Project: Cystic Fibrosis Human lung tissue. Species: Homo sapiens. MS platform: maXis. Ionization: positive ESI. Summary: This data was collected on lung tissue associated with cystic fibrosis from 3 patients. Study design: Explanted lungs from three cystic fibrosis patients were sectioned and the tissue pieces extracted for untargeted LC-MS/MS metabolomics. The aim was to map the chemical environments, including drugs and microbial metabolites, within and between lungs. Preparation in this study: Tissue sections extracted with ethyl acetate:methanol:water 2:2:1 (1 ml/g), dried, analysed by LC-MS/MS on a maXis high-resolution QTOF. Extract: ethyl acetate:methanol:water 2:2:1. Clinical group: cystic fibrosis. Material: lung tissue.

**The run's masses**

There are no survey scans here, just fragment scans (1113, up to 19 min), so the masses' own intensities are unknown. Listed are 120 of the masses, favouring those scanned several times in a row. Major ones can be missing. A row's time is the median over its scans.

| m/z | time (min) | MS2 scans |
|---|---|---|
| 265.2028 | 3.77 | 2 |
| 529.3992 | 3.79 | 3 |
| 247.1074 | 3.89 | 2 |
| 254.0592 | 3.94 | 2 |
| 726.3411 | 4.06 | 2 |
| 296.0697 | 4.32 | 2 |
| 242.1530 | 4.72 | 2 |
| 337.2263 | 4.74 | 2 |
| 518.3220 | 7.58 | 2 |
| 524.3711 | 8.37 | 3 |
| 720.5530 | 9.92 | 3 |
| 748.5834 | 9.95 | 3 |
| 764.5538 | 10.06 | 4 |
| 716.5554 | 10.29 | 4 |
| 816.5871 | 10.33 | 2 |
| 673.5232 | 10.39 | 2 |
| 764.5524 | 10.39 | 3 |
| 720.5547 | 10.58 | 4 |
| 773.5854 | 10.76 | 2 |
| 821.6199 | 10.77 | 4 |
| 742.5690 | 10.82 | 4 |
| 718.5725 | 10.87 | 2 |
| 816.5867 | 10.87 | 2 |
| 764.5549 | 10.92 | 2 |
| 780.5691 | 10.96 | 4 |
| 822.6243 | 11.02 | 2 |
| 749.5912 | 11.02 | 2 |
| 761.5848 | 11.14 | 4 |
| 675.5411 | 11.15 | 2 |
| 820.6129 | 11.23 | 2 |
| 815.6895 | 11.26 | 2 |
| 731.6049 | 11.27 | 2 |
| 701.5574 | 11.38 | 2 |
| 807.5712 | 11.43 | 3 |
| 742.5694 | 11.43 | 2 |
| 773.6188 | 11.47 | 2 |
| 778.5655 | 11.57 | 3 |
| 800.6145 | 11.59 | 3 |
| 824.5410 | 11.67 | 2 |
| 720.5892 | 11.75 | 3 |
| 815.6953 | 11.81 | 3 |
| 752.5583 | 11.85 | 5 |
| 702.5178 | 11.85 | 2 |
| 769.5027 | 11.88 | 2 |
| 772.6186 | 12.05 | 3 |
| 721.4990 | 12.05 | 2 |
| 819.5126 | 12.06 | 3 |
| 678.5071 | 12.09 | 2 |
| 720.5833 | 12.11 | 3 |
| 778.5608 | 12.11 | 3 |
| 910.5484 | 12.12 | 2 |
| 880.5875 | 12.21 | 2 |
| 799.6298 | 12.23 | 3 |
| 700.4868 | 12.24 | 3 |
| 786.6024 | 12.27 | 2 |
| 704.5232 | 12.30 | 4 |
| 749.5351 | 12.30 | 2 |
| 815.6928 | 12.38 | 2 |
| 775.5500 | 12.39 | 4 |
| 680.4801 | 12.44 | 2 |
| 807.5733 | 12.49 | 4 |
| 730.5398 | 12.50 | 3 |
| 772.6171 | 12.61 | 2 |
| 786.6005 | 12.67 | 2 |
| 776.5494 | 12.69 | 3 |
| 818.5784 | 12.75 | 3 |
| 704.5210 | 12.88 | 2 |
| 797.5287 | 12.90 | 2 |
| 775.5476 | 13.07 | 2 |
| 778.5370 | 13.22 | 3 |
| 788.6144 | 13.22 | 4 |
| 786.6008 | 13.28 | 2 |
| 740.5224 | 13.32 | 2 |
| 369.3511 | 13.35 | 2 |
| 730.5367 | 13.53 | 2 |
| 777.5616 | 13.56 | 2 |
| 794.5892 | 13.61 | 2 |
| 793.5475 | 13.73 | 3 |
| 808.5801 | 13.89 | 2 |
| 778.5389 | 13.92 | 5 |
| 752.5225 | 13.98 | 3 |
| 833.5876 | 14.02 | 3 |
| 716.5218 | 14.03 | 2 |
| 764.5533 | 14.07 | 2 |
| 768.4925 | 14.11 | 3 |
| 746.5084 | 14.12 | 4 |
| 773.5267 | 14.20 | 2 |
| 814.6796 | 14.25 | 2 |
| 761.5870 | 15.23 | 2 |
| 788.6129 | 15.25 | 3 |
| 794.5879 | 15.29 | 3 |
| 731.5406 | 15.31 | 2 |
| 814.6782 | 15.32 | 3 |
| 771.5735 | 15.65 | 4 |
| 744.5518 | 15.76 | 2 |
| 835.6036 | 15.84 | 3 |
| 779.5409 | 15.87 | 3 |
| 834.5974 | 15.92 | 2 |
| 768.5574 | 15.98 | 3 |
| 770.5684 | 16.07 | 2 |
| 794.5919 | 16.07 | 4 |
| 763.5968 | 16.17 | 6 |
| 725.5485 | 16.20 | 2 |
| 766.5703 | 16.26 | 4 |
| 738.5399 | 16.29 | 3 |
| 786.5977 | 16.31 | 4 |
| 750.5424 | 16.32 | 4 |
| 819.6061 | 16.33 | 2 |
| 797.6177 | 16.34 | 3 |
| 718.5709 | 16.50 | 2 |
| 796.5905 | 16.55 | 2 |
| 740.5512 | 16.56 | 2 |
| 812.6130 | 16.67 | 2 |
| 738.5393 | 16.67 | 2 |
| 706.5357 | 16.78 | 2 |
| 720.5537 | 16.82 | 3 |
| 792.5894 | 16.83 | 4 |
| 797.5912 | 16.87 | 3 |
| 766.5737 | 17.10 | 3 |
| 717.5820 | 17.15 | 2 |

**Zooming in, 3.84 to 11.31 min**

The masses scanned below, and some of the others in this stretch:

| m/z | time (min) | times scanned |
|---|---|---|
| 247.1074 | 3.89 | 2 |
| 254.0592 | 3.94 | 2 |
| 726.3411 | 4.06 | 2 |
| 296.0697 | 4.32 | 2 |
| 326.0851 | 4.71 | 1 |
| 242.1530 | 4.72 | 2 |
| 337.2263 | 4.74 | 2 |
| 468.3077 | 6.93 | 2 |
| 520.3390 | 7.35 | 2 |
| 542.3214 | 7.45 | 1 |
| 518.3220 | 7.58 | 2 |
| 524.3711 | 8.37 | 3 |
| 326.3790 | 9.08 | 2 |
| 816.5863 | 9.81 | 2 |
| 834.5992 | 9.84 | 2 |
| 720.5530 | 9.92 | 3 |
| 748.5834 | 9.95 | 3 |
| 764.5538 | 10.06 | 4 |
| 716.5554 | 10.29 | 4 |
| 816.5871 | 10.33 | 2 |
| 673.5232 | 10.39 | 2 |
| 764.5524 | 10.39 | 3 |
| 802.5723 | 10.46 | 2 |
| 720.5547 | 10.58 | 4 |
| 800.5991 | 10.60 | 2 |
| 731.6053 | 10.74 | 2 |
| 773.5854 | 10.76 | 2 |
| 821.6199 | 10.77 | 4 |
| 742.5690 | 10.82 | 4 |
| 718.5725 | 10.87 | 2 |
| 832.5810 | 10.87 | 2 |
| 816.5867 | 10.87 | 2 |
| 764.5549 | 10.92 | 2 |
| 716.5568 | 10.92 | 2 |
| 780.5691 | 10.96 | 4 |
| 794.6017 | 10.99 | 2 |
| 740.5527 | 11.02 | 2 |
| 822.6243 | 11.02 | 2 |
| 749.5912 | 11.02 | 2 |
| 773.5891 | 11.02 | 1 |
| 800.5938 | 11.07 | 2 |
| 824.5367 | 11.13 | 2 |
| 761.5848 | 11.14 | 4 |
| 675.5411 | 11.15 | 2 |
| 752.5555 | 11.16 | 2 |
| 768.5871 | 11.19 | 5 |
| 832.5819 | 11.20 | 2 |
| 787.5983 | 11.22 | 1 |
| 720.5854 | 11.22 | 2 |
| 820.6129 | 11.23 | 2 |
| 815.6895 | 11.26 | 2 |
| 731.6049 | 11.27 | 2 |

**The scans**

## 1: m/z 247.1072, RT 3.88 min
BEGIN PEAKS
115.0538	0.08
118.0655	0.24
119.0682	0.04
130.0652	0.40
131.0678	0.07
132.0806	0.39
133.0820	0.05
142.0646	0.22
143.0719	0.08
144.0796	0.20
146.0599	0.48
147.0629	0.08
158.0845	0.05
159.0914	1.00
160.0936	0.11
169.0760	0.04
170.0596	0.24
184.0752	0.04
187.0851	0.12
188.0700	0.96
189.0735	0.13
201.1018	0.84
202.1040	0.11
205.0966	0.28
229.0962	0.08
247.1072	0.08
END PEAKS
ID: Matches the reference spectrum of N-Acetyltryptophan. Formula C13H14N2O3, ion [M+H]+, structure CC(=O)NC(Cc1c[nH]c2ccccc12)C(=O)O. Class: Organic acids and derivatives > Carboxylic acids and derivatives.

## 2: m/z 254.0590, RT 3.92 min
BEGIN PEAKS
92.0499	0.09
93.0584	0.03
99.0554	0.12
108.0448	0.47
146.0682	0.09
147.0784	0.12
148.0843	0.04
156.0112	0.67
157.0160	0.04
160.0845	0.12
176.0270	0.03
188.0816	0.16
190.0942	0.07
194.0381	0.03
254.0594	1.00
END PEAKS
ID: Ion C10H12N3O3S+, likely [M+H]+ of C10H11N3O3S; structure open. Class: Benzene and substituted derivatives.

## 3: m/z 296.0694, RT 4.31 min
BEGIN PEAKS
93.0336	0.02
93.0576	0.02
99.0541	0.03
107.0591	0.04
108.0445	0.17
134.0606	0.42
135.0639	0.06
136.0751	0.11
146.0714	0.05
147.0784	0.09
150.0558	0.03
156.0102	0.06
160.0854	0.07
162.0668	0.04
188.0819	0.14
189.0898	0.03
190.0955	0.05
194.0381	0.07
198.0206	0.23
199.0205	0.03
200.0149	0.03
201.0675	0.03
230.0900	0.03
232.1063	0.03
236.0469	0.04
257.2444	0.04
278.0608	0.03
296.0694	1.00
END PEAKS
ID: Putatively Acetyl-sulfamethoxazole (C12H13N3O4S, [M+H]+): O=S(=O)(Nc1cc(C)on1)c1ccc(NC(C)=O)cc1. Belongs to Benzenoids > Benzene and substituted derivatives.

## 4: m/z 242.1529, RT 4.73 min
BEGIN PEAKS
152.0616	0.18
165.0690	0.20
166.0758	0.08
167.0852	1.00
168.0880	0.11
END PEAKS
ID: Composition C16H20NO+; not identified further. Class: Benzene and substituted derivatives.

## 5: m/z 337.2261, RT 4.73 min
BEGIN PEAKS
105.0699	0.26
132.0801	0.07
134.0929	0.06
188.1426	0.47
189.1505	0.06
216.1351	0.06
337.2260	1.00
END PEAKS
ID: C22H28N2O, [M+H]+, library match (level 2). SMILES CCC(=O)N(c1ccccc1)C1CCN(CCc2ccccc2)CC1. (Piperidines)

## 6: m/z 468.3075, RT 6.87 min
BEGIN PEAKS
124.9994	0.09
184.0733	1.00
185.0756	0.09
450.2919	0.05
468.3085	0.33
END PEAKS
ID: Composition C22H47NO7P+; not identified further. Class: Glycerophospholipids.

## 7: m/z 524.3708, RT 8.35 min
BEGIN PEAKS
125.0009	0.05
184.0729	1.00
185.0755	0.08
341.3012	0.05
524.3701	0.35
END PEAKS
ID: Composition C26H55NO7P+; not identified further. Class: Glycerophospholipids.

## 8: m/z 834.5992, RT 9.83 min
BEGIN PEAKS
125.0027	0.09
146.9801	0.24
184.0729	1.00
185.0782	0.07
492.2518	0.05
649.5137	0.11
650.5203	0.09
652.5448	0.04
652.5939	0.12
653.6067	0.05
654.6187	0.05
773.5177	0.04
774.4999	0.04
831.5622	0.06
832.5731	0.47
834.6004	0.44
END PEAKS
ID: [M+H]+ of PC 40:6, C48H84NO8P.

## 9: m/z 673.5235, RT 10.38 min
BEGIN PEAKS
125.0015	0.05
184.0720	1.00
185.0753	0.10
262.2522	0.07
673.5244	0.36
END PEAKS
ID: sphingomyelin; SM 32:2;O2; C37H73N2O6P; [M+H]+. Sum composition; the individual chains are not resolved.

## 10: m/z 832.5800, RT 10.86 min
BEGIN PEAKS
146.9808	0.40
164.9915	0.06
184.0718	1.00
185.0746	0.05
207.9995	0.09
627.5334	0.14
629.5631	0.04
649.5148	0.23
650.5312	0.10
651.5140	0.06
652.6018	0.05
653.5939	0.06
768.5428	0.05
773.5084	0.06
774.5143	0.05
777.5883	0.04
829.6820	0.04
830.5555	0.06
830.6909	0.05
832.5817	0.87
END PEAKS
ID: Best ion formula, uncertain: C46H84NNaO8P+. Class: Glycerophospholipids.

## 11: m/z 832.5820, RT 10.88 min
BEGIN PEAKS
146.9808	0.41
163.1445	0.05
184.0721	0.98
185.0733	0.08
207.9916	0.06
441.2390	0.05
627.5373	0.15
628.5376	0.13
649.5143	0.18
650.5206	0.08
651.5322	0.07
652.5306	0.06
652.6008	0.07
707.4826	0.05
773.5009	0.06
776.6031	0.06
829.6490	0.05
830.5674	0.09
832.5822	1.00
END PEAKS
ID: Best ion formula, uncertain: C46H84NNaO8P+. Class: Glycerophospholipids.

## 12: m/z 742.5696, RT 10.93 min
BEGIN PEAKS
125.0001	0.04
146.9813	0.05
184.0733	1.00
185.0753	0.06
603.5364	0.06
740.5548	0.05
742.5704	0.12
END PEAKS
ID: Best ion formula, uncertain: C40H82NNaO7P+. Another ion of the same compound would help confirm this.

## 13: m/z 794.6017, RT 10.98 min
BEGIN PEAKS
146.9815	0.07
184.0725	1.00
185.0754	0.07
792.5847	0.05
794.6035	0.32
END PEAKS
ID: Best ion formula, uncertain: C46H85NO7P+. Class: Glycerophospholipids.

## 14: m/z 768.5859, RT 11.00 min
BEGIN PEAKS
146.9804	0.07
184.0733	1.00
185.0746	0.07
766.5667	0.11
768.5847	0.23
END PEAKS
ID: Likely the lipid PC O-36:4 (C44H82NO7P, [M+H]+). A better scan would help confirm this.

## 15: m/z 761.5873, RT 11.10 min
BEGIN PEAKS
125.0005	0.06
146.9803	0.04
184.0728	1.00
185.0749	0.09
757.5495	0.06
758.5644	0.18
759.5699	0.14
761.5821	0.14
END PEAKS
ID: Likely the lipid PC 34:1 (C42H82NO8P, [M+H]+). What was isolated is the M+1 isotope of that ion.

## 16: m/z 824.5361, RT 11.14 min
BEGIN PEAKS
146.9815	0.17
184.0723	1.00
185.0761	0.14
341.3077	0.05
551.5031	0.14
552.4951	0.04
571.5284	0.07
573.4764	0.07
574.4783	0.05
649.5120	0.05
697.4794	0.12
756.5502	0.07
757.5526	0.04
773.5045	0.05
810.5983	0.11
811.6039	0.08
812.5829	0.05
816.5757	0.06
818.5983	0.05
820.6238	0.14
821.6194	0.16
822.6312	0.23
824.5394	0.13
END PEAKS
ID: Best ion formula, uncertain: C45H79NO10P+.

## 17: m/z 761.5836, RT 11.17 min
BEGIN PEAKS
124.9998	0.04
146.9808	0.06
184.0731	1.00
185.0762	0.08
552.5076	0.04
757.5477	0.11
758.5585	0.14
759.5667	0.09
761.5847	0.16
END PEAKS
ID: A weak lead: PC 34:1, C42H82NO8P, [M+H]+. What was isolated is the M+1 isotope of that ion.

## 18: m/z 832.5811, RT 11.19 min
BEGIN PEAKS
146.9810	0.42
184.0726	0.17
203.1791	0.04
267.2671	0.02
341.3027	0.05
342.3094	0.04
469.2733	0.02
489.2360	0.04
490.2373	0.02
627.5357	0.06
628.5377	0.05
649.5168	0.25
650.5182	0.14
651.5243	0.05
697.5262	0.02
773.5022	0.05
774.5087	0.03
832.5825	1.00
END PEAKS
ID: Peaks explained: 773.5022 C43H75NaO8P+, 341.3027 C21H41O3+. Best ion formula, uncertain: C46H84NNaO8P+. Class: Glycerophospholipids.

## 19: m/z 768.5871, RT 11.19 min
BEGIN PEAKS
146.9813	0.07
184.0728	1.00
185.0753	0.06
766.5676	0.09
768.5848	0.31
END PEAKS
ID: A weak lead: PC O-36:4, C44H82NO7P, [M+H]+. A better scan would help confirm this.

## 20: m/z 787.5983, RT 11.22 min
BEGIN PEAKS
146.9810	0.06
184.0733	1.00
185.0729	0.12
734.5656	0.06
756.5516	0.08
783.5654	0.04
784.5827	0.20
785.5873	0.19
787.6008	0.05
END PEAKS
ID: Best ion formula, uncertain: C44H85NO8P+. What was isolated is the M+1 isotope of that ion.

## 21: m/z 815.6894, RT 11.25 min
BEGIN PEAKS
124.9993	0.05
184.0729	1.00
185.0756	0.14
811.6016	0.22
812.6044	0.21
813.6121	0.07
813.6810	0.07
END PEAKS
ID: A weak lead: SM 42:2;O2, C47H93N2O6P, [M+H]+. What was isolated is the M+2 isotope of that ion.

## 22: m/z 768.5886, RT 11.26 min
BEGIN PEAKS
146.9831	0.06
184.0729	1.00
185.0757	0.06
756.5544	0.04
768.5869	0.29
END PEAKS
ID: Likely the lipid PC O-36:4 (C44H82NO7P, [M+H]+). A better scan would help confirm this.

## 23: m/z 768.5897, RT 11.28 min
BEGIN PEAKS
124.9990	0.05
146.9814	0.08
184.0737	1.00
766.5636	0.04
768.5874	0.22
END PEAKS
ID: Likely the lipid PC O-36:4 (C44H82NO7P, [M+H]+). A better scan would help confirm this.

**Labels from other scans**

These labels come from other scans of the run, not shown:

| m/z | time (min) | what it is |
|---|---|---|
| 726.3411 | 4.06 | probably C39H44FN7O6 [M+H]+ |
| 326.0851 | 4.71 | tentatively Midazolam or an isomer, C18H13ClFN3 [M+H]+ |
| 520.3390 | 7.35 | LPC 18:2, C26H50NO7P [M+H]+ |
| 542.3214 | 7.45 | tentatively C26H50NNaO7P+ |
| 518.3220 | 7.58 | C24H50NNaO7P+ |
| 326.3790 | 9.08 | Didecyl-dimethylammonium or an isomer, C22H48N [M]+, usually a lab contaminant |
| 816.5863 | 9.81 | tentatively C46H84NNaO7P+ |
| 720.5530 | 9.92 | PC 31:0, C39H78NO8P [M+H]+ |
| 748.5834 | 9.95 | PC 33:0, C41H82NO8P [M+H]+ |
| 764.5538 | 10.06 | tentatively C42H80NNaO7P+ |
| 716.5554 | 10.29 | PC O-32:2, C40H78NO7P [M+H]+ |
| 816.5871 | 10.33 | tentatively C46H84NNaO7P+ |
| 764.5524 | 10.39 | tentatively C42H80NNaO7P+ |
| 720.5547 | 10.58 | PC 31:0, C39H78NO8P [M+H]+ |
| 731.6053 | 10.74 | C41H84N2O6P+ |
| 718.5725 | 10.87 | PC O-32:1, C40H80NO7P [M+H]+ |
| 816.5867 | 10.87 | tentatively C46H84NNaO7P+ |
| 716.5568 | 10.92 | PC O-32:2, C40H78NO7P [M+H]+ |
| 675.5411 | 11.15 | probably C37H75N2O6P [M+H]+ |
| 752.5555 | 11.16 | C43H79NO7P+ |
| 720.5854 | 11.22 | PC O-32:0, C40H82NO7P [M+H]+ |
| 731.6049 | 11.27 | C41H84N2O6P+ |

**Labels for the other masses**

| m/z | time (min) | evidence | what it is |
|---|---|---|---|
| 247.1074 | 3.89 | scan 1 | putatively N-Acetyltryptophan, C13H14N2O3 [M+H]+ |
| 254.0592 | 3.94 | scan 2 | probably C10H11N3O3S [M+H]+ |
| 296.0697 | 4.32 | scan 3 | putatively Acetyl-sulfamethoxazole, C12H13N3O4S [M+H]+ |
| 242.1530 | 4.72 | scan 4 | C16H20NO+ |
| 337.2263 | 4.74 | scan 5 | putatively CCC(=O)N(c1ccccc1)C1CCN(CCc2ccccc2)CC1, C22H28N2O [M+H]+ |
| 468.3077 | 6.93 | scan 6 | C22H47NO7P+ |
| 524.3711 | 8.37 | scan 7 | C26H55NO7P+ |
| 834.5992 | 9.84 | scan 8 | PC 40:6, C48H84NO8P [M+H]+ |
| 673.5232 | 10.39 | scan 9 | SM 32:2;O2, C37H73N2O6P [M+H]+ |
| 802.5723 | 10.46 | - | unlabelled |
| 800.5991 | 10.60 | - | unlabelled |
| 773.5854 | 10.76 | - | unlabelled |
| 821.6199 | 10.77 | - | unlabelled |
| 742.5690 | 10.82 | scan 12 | tentatively C40H82NNaO7P+ |
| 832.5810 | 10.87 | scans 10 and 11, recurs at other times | tentatively C46H84NNaO8P+ (perhaps background, or a peak's tail) |
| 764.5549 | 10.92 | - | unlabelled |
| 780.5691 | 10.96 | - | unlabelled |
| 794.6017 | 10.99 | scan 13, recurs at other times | tentatively C46H85NO7P+ (perhaps background, or a peak's tail) |
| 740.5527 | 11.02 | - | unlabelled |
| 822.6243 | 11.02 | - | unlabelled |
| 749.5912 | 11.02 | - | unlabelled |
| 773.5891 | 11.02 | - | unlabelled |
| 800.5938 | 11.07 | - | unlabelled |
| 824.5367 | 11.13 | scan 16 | tentatively C45H79NO10P+ |
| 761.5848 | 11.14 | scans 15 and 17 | perhaps an isotope peak of C42H83NO8P+ |
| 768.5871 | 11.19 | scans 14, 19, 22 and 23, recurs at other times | likely PC O-36:4, C44H82NO7P [M+H]+ (perhaps background, or a peak's tail) |
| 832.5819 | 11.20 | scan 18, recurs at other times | tentatively C46H84NNaO8P+ (perhaps background, or a peak's tail) |
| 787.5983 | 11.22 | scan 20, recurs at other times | perhaps an isotope peak of C44H85NO8P+ (perhaps background, or a peak's tail) |
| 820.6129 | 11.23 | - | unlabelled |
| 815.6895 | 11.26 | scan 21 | perhaps an isotope peak of C47H94N2O6P+ |